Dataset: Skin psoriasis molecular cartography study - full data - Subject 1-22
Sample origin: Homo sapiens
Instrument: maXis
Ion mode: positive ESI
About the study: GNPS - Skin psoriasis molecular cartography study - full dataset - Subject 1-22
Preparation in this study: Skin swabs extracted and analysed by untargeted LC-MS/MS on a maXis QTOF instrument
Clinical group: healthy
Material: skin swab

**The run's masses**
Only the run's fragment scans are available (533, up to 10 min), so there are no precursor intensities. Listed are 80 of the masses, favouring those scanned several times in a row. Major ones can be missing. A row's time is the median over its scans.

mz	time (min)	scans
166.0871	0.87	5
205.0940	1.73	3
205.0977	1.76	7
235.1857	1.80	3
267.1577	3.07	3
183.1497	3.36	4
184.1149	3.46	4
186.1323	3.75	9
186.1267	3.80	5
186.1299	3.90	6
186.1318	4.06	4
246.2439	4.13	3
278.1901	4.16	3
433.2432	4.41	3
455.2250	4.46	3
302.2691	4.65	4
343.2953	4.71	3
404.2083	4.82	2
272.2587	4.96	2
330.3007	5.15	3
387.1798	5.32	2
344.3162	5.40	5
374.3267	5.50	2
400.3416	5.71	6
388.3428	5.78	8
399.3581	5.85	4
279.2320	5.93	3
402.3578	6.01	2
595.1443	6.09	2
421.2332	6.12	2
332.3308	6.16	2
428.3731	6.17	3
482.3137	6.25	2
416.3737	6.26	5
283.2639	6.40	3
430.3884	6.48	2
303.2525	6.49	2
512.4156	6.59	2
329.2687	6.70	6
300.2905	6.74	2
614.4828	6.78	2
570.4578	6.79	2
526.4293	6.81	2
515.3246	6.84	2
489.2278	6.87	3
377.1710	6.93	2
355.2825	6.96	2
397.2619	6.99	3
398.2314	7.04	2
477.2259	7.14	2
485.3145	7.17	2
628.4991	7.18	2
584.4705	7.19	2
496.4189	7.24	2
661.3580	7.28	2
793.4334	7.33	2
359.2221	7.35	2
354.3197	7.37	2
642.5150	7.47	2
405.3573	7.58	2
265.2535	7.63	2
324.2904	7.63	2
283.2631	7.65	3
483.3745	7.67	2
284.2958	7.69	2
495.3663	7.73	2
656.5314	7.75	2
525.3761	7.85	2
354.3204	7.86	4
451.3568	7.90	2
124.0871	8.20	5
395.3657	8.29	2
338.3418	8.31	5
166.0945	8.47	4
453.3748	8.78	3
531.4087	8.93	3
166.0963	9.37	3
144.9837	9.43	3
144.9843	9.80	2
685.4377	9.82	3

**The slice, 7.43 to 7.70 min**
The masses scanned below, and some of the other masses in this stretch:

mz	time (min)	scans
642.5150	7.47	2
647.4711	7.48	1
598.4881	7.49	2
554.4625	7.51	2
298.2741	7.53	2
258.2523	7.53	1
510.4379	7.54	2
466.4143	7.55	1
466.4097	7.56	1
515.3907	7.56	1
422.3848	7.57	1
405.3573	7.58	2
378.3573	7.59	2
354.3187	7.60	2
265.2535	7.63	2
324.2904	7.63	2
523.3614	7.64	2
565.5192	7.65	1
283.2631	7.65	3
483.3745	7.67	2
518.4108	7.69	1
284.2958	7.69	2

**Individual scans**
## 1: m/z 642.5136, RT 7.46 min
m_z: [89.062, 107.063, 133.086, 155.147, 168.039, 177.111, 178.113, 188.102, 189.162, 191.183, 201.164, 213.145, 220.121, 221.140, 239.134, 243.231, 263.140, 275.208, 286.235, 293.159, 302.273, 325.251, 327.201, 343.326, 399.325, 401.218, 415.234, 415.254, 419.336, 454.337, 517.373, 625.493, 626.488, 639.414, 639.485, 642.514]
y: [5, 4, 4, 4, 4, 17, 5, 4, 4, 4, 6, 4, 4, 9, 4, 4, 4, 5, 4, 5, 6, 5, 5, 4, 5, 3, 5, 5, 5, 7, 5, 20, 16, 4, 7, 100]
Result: Ion formula probably C33H72NO10+. A better scan would help confirm this.

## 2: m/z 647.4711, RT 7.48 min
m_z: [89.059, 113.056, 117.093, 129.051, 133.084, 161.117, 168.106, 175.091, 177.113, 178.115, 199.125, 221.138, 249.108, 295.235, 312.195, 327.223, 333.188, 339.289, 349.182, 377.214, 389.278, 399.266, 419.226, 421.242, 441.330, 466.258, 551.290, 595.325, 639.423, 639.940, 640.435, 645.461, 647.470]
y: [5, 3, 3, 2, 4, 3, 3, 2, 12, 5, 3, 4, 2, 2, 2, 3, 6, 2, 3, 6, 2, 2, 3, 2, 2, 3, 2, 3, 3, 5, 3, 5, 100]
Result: Ion formula probably C33H68NaO10+. This ion alone may not settle the call.

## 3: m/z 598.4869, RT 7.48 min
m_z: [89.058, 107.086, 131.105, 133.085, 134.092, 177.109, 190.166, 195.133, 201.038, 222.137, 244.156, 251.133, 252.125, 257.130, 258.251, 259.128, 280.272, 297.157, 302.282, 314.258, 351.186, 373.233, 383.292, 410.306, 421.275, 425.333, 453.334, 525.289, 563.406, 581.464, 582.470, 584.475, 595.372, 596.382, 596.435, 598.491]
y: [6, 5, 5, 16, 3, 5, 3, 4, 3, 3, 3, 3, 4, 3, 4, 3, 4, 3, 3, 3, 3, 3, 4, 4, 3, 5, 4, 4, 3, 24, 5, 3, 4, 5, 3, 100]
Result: Ion formula probably C31H68NO9+. A better scan would help confirm this.

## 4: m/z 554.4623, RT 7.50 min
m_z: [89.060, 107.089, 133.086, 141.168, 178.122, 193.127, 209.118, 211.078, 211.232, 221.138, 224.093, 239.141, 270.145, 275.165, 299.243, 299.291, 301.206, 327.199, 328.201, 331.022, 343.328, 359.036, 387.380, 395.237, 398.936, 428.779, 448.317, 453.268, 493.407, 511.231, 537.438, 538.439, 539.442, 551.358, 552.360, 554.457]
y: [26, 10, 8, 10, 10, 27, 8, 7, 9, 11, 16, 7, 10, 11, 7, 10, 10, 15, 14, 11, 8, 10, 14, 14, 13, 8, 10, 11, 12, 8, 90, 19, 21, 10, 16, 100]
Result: Mass differences fit NH3 to 537.438. Low-mass fragments fit 89.060 C4H9O2+. Formula: undetermined. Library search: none.

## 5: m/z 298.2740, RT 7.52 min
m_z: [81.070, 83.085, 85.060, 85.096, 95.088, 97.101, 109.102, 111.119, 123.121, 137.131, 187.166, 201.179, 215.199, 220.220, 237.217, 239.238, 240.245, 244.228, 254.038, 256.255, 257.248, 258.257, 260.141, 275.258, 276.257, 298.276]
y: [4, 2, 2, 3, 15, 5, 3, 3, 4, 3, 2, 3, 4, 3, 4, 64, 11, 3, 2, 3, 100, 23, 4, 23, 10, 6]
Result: Composition C18H36NO2+; not identified further. (p = 0.95).
Fragment ions: 298.276 precursor; 257.248 C16H33O2+; 239.238 C16H31O+; 97.101 C7H13+

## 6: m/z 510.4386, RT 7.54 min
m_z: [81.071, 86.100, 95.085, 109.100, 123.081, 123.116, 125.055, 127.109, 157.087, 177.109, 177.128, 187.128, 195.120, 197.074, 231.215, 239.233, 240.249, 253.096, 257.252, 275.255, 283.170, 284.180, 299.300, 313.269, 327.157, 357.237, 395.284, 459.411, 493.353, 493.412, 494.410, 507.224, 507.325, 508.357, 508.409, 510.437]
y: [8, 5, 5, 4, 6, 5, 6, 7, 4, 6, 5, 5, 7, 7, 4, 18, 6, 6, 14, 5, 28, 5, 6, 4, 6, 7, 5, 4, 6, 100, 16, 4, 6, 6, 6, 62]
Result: Tentatively CCCCCCCCCCCCCCCOCCOCCOCCOCCOCCOCCO or a related isomer (C27H56O7, [M+NH4]+). A better scan would help confirm this. (p = 0.52).
Fragment ions: 510.437 precursor; 493.412 C27H57O7+; 177.128 C12H17O+; 157.087 C8H13O3+; 123.116 C9H15+; 123.081 C8H11O+; 109.100 C8H13+; 95.085 C7H11+; 81.071 C6H9+

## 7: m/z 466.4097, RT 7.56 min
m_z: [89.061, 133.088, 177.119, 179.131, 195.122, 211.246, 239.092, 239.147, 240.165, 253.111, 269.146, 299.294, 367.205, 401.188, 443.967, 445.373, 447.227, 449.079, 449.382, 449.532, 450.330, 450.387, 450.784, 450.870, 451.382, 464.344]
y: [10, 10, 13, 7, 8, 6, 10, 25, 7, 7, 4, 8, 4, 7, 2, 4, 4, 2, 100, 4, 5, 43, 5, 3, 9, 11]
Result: Ion formula probably C25H56NO6+. This ion alone may not settle the call. (p = 0.84).
Fragment ions: 449.382 C25H53O6+; 239.147 C10H23O6+; 195.122 C8H19O5+

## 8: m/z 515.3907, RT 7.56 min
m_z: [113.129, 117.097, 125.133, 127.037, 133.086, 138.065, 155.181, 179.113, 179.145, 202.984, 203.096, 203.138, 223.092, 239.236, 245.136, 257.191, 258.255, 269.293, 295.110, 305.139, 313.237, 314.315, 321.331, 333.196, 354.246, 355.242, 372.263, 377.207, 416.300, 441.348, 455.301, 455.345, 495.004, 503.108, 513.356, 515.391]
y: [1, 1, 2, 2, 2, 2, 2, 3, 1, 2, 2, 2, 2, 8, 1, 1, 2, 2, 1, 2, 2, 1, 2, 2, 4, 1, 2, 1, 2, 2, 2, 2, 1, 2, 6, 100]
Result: Elutes with scan 6, and together they fit one molecule, C27H56O7, as [M+NH4]+ there and [M+Na]+ here. That would make the ion C27H56NaO7+.

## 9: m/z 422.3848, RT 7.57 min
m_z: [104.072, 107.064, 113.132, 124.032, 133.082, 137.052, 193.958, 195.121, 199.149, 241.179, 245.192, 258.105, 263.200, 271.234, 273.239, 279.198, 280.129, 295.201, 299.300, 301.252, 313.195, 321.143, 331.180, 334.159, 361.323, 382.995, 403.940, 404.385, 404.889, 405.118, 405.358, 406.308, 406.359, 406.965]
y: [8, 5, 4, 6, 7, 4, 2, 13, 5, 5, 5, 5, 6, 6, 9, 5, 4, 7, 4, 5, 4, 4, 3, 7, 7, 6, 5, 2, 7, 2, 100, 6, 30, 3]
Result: C23H52NO5+; most likely C23H48O5 as [M+NH4]+. No structure assigned. A better scan would help confirm this. (p = 0.70).
Candidates for C23H48O5 [M+NH4]+, with the chance of each: 2-[2-[2-(2-pentadecoxyethoxy)ethoxy]ethoxy]ethanol, CCCCCCCCCCCCCCCOCCOCCOCCOCCO 24%; something else 76%
Fragment ions: 405.358 C23H49O5+; 113.132 C8H17+

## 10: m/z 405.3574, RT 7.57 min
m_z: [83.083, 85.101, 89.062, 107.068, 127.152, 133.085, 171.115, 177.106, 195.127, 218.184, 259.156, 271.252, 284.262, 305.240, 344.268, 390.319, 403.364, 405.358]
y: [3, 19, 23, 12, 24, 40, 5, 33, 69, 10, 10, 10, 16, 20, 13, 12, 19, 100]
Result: Comes out with scan 9, and the two masses fit one molecule, C23H48O5, as [M+NH4]+ there and [M+H]+ here. So this ion is probably C23H49O5+.

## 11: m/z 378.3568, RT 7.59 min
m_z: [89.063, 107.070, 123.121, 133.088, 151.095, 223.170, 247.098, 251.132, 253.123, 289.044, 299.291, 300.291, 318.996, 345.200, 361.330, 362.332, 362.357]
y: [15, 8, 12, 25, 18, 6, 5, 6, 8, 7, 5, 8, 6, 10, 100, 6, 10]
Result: C21H48NO4+; most likely C21H44O4 as [M+NH4]+. No structure assigned. A better scan would help confirm this. (p = 0.89).
Candidates for C21H44O4 [M+NH4]+, with the chance of each: 2-[2-(2-pentadecoxyethoxy)ethoxy]ethanol, CCCCCCCCCCCCCCCOCCOCCOCCO 41%; CCC(C)CCCCCCCCCCCOCCOCCOCCO (in silico) 3%; something else 56%
Fragment ions: 361.330 C21H45O4+; 300.291 C18H38NO2+; 151.095 C6H15O4+; 107.070 C4H11O3+

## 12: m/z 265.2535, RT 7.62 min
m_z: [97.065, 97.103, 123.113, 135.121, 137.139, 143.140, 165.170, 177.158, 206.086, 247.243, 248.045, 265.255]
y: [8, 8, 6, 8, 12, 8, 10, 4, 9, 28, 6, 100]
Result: C18H33O+; most likely C18H32O as [M+H]+. No structure assigned.

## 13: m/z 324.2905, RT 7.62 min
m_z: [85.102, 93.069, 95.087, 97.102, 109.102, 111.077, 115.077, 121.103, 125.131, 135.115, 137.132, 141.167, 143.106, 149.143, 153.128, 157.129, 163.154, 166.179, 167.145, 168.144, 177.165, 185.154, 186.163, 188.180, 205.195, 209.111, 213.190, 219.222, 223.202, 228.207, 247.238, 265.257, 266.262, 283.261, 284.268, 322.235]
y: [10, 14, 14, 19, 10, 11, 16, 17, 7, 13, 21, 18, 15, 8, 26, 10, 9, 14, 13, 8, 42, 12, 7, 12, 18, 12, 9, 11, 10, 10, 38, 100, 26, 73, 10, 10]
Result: Ion formula probably C20H38NO2+.

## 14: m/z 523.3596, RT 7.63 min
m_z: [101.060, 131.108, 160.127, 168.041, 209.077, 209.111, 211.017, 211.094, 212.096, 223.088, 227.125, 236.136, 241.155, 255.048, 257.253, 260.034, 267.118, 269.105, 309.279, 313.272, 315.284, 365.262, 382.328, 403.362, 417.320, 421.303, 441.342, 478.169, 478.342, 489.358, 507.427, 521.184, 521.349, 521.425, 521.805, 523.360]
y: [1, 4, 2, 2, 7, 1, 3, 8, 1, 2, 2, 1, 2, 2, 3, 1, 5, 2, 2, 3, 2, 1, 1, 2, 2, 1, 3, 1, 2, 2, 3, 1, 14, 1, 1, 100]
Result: Composition C28H52NaO7+; not identified further. A better scan would help confirm this.

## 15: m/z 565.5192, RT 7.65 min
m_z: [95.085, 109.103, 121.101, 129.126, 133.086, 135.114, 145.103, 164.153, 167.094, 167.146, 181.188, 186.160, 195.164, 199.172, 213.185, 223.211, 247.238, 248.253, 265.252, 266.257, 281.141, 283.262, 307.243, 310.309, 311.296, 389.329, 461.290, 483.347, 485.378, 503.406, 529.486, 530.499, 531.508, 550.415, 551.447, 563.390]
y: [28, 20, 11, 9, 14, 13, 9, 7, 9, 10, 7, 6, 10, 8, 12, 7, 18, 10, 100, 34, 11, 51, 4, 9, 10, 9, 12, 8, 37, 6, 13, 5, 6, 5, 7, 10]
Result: Composition C36H69O4+; not identified further. (p = 0.99). Likely class: Fatty Acyls.
Fragment ions: 311.296 C20H39O2+; 283.262 C18H35O2+; 265.252 C18H33O+; 213.185 C13H25O2+; 121.101 C9H13+; 95.085 C7H11+

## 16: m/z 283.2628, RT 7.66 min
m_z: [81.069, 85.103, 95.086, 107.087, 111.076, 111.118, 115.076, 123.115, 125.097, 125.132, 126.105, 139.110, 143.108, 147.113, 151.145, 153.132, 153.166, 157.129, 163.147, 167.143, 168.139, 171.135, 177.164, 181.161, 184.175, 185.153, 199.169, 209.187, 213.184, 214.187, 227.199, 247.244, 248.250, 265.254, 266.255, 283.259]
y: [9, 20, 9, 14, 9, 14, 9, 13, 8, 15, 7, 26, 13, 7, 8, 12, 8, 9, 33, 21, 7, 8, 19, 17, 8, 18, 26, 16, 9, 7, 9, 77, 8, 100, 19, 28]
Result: Composition C18H35O2+; not identified further. A better scan would help confirm this.

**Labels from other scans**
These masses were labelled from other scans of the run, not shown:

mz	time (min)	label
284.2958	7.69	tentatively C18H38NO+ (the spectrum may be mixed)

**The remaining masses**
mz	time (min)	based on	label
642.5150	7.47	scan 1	tentatively C33H72NO10+, in a PEG-type series, so probably a contaminant
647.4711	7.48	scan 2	tentatively C33H68NaO10+
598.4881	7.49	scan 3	tentatively C31H68NO9+, in a PEG-type series, so probably a contaminant
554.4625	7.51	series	likely a PEG-type polymer or detergent, in a series with steps of C2H4O
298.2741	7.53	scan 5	C18H36NO2+
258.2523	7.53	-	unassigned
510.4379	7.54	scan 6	tentatively CCCCCCCCCCCCCCCOCCOCCOCCOCCOCCOCCO or an isomer, C27H56O7 [M+NH4]+, usually a lab contaminant
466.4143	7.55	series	likely a PEG-type polymer or detergent, in a series with steps of C2H4O
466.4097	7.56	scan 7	tentatively C25H56NO6+, in a PEG-type series, so probably a contaminant
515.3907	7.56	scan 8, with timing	probably [M+Na]+ of the molecule that gives 510.4379 (tentatively CCCCCCCCCCCCCCCOCCOCCOCCOCCOCCOCCO or an isomer), usually a lab contaminant
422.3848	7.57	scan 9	probably C23H48O5 [M+NH4]+, in a PEG-type series, so probably a contaminant
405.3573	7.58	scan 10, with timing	probably [M+H]+ of the molecule that gives 422.3848 (C23H48O5), in a PEG-type series, so probably a contaminant
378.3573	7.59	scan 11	probably C21H44O4 [M+NH4]+, in a PEG-type series, so probably a contaminant
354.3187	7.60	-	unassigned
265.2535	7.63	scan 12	probably C18H32O [M+H]+
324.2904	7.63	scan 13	tentatively C20H38NO2+
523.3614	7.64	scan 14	probably C28H52NaO7+
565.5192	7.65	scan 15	C36H69O4+
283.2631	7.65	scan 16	probably C18H35O2+
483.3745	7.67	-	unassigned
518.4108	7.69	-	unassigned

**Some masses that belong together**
- At 7.54 min, 2 masses probably come from one molecule, tentatively CCCCCCCCCCCCCCCOCCOCCOCCOCCOCCOCCO or an isomer (C27H56O7), usually a lab contaminant: 510.4379 [M+NH4]+ and 515.3907 [M+Na]+.
- At 7.57 min, 2 masses probably come from one molecule, C23H48O5, in a PEG-type series, so probably a contaminant: 422.3848 [M+NH4]+ and 405.3573 [M+H]+.